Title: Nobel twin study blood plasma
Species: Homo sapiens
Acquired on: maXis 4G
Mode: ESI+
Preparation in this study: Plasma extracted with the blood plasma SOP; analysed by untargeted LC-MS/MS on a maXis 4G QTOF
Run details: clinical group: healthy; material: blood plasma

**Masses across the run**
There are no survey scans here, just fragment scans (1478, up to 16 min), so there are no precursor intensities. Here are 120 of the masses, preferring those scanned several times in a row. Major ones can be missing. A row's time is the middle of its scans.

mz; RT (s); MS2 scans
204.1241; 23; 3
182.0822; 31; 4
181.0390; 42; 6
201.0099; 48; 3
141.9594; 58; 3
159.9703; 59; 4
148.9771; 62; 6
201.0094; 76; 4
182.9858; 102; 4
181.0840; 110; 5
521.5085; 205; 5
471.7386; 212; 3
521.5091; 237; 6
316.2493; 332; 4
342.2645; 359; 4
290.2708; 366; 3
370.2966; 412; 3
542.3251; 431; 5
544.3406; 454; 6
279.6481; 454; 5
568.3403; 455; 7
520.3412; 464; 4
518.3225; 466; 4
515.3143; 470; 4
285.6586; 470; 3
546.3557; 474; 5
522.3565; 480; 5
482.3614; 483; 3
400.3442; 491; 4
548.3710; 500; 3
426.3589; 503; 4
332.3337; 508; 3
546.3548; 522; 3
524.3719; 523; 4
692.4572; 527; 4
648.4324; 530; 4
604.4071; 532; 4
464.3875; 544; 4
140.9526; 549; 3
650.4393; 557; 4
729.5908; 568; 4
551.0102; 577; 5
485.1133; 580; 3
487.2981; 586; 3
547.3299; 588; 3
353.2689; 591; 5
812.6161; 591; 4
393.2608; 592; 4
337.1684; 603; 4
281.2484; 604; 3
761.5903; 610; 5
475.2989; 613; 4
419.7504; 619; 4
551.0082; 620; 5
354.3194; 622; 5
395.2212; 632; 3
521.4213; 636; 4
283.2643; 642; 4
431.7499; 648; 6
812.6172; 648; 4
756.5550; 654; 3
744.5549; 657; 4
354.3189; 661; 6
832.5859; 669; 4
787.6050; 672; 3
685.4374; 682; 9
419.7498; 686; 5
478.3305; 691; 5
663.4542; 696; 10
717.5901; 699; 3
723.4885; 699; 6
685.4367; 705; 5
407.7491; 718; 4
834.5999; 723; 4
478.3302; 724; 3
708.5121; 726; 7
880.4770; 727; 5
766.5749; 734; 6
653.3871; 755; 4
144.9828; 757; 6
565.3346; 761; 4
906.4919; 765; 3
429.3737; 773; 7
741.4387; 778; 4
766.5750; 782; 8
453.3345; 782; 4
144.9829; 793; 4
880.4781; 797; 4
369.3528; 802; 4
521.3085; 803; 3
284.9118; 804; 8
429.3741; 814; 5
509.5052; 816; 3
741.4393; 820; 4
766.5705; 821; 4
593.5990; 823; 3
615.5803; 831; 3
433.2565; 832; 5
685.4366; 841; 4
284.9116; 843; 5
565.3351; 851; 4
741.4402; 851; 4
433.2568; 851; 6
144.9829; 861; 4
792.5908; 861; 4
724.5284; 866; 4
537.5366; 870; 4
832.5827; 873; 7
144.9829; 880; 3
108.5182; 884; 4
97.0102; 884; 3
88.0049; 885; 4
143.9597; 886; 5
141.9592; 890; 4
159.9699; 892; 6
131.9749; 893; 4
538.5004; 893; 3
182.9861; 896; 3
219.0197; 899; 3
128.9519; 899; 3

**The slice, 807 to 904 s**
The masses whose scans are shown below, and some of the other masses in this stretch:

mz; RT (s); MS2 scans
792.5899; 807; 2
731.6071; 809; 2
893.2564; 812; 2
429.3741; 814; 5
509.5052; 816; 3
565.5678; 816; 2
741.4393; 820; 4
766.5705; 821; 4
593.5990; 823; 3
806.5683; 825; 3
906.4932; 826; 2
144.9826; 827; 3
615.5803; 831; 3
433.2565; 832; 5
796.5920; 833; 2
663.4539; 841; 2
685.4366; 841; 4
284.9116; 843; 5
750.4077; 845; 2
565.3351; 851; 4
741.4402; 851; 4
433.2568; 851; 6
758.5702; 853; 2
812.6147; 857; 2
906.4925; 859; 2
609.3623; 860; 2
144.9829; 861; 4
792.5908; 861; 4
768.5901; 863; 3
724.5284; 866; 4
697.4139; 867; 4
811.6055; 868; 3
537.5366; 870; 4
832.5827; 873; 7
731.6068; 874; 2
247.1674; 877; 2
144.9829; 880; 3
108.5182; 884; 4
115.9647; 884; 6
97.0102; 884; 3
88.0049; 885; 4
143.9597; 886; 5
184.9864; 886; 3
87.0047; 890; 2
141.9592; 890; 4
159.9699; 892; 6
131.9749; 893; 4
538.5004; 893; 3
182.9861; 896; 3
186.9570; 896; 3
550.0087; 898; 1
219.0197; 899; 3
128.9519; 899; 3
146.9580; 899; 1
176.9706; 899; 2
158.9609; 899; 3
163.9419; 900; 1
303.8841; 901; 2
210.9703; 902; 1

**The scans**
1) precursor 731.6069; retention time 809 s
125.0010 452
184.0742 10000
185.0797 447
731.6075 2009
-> Fragments are those of a sphingomyelin. Mass fits SM 36:1;O2, C41H83N2O6P, as [M+H]+. Sum composition; the individual chains are not resolved.
Peak assignments: 184.0742: C5H15NO4P+ | 731.6075: C41H84N2O6P+ precursor

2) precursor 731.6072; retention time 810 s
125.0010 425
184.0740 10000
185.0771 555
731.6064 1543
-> [M+H]+ of SM 36:1;O2, C41H83N2O6P (rule-based lipid annotation).
Peak assignments: 184.0740: C5H15NO4P+ | 731.6064: C41H84N2O6P+ precursor

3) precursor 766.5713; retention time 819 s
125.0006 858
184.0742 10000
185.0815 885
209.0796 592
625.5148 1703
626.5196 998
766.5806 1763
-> Lipid: PC O-36:5 (C44H80NO7P, [M+H]+).
Peak assignments: 125.0006: C2H6O4P+ | 184.0742: C5H15NO4P+ | 185.0815: C9H13O4+ | 625.5148: C34H74O7P+ | 766.5806: C44H81NO7P+ precursor

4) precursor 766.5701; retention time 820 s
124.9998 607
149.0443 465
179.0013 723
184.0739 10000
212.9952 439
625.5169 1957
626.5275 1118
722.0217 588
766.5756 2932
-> Level 3: PC O-36:5 | C44H80NO7P | [M+H]+.
Peak assignments: 124.9998: C2H6O4P+ | 184.0739: C5H15NO4P+ | 212.9952: C8H6O5P+ | 626.5275: C37H73NO4P+ | 766.5756: C44H81NO7P+ precursor

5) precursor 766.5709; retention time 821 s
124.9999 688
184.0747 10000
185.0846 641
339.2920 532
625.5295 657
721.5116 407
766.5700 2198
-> ether phosphatidylcholine; PC O-36:5; C44H80NO7P; [M+H]+.
Peak assignments: 124.9999: C2H6O4P+ | 184.0747: C12H10NO+ | 625.5295: C38H74O4P+ | 766.5700: C44H81NO7P+ precursor

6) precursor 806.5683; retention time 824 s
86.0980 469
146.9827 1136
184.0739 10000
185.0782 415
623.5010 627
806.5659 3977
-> Likely formula C46H80NO8P ([M+H]+, ion C46H81NO8P+). Likely class: Glycerophospholipids.
Peak assignments: 184.0739: C5H15NO4P+ | 806.5659: C46H81NO8P+ precursor

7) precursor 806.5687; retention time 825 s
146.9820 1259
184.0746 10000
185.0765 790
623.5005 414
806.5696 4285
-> Likely formula C46H80NO8P ([M+H]+, ion C46H81NO8P+). Likely class: Glycerophospholipids.
Peak assignments: 184.0746: C12H10NO+ | 806.5696: C46H81NO8P+ precursor

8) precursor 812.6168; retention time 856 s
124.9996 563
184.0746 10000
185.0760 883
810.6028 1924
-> Lipid: PC 38:3 (C46H86NO8P, [M+H]+).
Peak assignments: 124.9996: C2H6O4P+ | 184.0746: C12H10NO+

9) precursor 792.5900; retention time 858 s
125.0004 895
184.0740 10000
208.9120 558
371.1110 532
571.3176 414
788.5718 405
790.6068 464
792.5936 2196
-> [M+H]+ of PC O-38:6, C46H82NO7P (rule-based lipid annotation).
Peak assignments: 125.0004: C2H6O4P+ | 184.0740: C5H15NO4P+ | 792.5936: C46H83NO7P+ precursor

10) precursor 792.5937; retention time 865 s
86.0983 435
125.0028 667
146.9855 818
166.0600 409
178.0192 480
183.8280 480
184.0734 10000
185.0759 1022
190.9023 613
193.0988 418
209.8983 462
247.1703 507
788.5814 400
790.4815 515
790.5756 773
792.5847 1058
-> A weak lead: PC O-38:6, C46H82NO7P, [M+H]+.
Peak assignments: 184.0734: C5H15NO4P+ | 193.0988: C8H18O3P+ | 247.1703: C16H23O2+ | 792.5847: C46H83NO7P+ precursor

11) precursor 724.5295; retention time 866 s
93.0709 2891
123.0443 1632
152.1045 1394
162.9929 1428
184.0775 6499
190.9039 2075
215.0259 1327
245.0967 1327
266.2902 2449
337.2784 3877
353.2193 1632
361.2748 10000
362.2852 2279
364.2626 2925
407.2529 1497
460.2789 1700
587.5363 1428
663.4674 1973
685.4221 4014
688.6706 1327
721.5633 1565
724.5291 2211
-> The ion is C41H75NO7P+. A better scan would help confirm this.

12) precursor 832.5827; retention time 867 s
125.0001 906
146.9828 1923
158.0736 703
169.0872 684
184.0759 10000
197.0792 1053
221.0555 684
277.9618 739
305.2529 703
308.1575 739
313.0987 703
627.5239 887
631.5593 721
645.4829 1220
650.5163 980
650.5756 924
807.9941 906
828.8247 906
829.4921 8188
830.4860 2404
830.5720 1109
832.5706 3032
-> Probably PC 40:7, C48H82NO8P, as [M+H]+.

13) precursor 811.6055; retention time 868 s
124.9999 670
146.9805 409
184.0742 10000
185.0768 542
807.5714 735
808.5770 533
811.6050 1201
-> [M+H]+ of PC 38:4, C46H84NO8P. What was isolated is the M+1 isotope of that ion.

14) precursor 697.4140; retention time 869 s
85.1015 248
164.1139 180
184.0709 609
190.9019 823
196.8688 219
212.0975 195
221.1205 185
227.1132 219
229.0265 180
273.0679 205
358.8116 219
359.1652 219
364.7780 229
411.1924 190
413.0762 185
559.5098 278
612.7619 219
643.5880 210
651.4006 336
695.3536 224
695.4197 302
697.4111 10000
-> Low-mass fragments fit 85.1015 C6H13+. Formula: undetermined. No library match.

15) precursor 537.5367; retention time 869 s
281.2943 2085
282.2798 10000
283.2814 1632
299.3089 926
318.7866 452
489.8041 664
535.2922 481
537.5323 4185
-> [M+H]+ of C34H68N2O2; a weak lead is N-[2-(hexadecanoylamino)ethyl]hexadecanamide, CCCCCCCCCCCCCCCC(=O)NCCNC(=O)CCCCCCCCCCCCCCC or something close to it.
Peak assignments: 281.2943: C18H37N2+ | 282.2798: C18H36NO+ | 537.5323: C34H69N2O2+ precursor

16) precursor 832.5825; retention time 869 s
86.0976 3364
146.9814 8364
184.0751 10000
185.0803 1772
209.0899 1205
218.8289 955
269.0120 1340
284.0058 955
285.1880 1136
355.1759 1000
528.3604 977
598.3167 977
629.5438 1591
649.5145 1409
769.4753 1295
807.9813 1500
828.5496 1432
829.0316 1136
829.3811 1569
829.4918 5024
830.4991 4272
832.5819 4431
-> A weak lead: PC 40:7, C48H82NO8P, [M+H]+.

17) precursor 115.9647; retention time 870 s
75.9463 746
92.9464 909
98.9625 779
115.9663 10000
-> Likely inorganic or metal-containing ion. A better scan would help confirm this.

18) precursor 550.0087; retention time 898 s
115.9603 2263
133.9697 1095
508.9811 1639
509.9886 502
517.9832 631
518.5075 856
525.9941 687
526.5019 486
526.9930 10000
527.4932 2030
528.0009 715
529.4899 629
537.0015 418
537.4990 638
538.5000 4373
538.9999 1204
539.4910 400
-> Likely inorganic or metal-containing ion. A better scan would help confirm this.

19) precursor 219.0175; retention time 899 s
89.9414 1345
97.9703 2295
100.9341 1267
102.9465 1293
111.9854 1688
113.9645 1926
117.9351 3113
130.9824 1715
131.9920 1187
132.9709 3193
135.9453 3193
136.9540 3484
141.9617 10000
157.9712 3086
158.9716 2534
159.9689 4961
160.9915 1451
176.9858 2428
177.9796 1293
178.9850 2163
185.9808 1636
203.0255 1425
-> Likely inorganic or metal-containing ion.

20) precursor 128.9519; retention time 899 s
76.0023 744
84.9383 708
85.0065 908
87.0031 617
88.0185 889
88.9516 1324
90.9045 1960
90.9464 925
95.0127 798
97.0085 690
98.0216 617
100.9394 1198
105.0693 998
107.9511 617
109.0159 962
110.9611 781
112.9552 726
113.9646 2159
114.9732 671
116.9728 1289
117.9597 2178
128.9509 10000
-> Likely inorganic or metal-containing ion.

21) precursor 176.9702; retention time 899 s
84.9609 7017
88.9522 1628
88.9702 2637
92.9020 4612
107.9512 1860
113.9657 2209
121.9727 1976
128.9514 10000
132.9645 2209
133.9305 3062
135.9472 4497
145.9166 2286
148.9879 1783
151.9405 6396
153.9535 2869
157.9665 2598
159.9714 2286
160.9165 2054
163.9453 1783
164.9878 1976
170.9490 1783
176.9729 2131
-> Likely inorganic or metal-containing ion.

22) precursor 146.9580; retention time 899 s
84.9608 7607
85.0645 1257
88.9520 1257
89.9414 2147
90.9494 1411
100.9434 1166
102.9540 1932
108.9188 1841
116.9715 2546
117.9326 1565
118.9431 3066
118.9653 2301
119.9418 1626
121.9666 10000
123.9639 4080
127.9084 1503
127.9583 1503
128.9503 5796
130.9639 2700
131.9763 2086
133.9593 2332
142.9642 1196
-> Likely inorganic or metal-containing ion.

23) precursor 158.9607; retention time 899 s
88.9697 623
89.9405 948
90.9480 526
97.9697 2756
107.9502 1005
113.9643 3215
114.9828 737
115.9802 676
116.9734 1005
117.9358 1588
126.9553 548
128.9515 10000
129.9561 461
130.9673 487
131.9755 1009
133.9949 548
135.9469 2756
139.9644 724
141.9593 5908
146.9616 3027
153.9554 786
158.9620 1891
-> Likely inorganic or metal-containing ion.

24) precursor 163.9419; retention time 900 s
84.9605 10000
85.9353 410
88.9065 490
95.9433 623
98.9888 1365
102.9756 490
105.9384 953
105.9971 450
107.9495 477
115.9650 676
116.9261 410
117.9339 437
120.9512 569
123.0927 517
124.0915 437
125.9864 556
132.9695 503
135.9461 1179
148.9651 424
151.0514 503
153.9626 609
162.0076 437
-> Likely inorganic or metal-containing ion.

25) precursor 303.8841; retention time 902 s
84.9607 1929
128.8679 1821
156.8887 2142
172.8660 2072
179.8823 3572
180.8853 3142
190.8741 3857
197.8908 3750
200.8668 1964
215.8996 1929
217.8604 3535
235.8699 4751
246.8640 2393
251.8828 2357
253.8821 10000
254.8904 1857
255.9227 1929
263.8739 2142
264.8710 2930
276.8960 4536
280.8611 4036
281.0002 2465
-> Likely inorganic or metal-containing ion.

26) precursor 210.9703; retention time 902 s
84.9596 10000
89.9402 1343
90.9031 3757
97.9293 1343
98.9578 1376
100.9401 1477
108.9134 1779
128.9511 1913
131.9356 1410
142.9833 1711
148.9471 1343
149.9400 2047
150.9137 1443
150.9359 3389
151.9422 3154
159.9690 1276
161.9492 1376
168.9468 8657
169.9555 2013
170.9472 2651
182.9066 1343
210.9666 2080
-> Likely inorganic or metal-containing ion.

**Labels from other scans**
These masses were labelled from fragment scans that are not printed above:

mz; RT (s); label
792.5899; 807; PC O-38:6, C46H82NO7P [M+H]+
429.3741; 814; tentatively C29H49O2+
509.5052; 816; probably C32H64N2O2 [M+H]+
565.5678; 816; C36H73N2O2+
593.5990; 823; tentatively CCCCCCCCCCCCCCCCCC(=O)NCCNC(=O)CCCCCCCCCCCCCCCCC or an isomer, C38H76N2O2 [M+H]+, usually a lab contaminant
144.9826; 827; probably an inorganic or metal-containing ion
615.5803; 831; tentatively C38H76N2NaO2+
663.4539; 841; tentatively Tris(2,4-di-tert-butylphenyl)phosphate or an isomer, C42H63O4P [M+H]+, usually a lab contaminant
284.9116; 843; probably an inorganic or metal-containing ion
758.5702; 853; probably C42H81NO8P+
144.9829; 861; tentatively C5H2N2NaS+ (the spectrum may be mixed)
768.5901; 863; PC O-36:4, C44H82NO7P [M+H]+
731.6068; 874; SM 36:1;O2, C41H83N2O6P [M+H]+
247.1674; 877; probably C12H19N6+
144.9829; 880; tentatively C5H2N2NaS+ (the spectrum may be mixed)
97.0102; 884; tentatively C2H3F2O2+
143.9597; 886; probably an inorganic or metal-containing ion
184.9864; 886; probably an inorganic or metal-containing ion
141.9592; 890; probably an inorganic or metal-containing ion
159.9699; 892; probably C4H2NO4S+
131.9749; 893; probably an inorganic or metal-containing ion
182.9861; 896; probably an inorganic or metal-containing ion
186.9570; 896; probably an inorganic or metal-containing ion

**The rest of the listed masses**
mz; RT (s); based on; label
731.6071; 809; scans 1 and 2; SM 36:1;O2, C41H83N2O6P [M+H]+
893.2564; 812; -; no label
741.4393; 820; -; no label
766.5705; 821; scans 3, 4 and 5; PC O-36:5, C44H80NO7P [M+H]+
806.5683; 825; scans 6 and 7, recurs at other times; probably C46H80NO8P [M+H]+ (perhaps background, or a peak's tail)
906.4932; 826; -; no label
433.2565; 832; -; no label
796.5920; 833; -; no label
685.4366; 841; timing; probably [M+Na]+ of the molecule that gives 663.4539 (tentatively Tris(2,4-di-tert-butylphenyl)phosphate or an isomer), usually a lab contaminant
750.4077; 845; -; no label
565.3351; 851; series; probably an ethoxylated polymer, one of a series 44.026 Da apart in neutral mass
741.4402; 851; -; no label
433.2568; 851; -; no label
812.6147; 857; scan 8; PC 38:3, C46H86NO8P [M+H]+
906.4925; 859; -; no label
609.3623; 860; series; probably an ethoxylated polymer, one of a series 44.026 Da apart in neutral mass
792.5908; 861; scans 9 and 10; PC O-38:6, C46H82NO7P [M+H]+
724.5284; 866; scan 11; probably C41H75NO7P+
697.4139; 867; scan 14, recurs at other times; no label (perhaps background, or a peak's tail)
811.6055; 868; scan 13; perhaps an isotope peak of C46H85NO8P+
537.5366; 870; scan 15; tentatively N-[2-(hexadecanoylamino)ethyl]hexadecanamide or an isomer, C34H68N2O2 [M+H]+, usually a lab contaminant
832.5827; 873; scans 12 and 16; likely PC 40:7, C48H82NO8P [M+H]+
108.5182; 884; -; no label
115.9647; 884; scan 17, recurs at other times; probably an inorganic or metal-containing ion (perhaps background, or a peak's tail)
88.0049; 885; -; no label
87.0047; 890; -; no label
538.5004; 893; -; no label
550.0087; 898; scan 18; probably an inorganic or metal-containing ion
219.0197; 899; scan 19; probably an inorganic or metal-containing ion
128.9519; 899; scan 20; probably an inorganic or metal-containing ion
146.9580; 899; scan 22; probably an inorganic or metal-containing ion
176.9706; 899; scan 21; probably an inorganic or metal-containing ion
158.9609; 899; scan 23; probably an inorganic or metal-containing ion
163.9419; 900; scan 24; probably an inorganic or metal-containing ion
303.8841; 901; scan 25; probably an inorganic or metal-containing ion
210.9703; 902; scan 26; probably an inorganic or metal-containing ion

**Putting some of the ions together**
- At 841 s, 2 masses probably come from one molecule, tentatively Tris(2,4-di-tert-butylphenyl)phosphate or an isomer (C42H63O4P), usually a lab contaminant: 663.4539 [M+H]+ and 685.4366 [M+Na]+.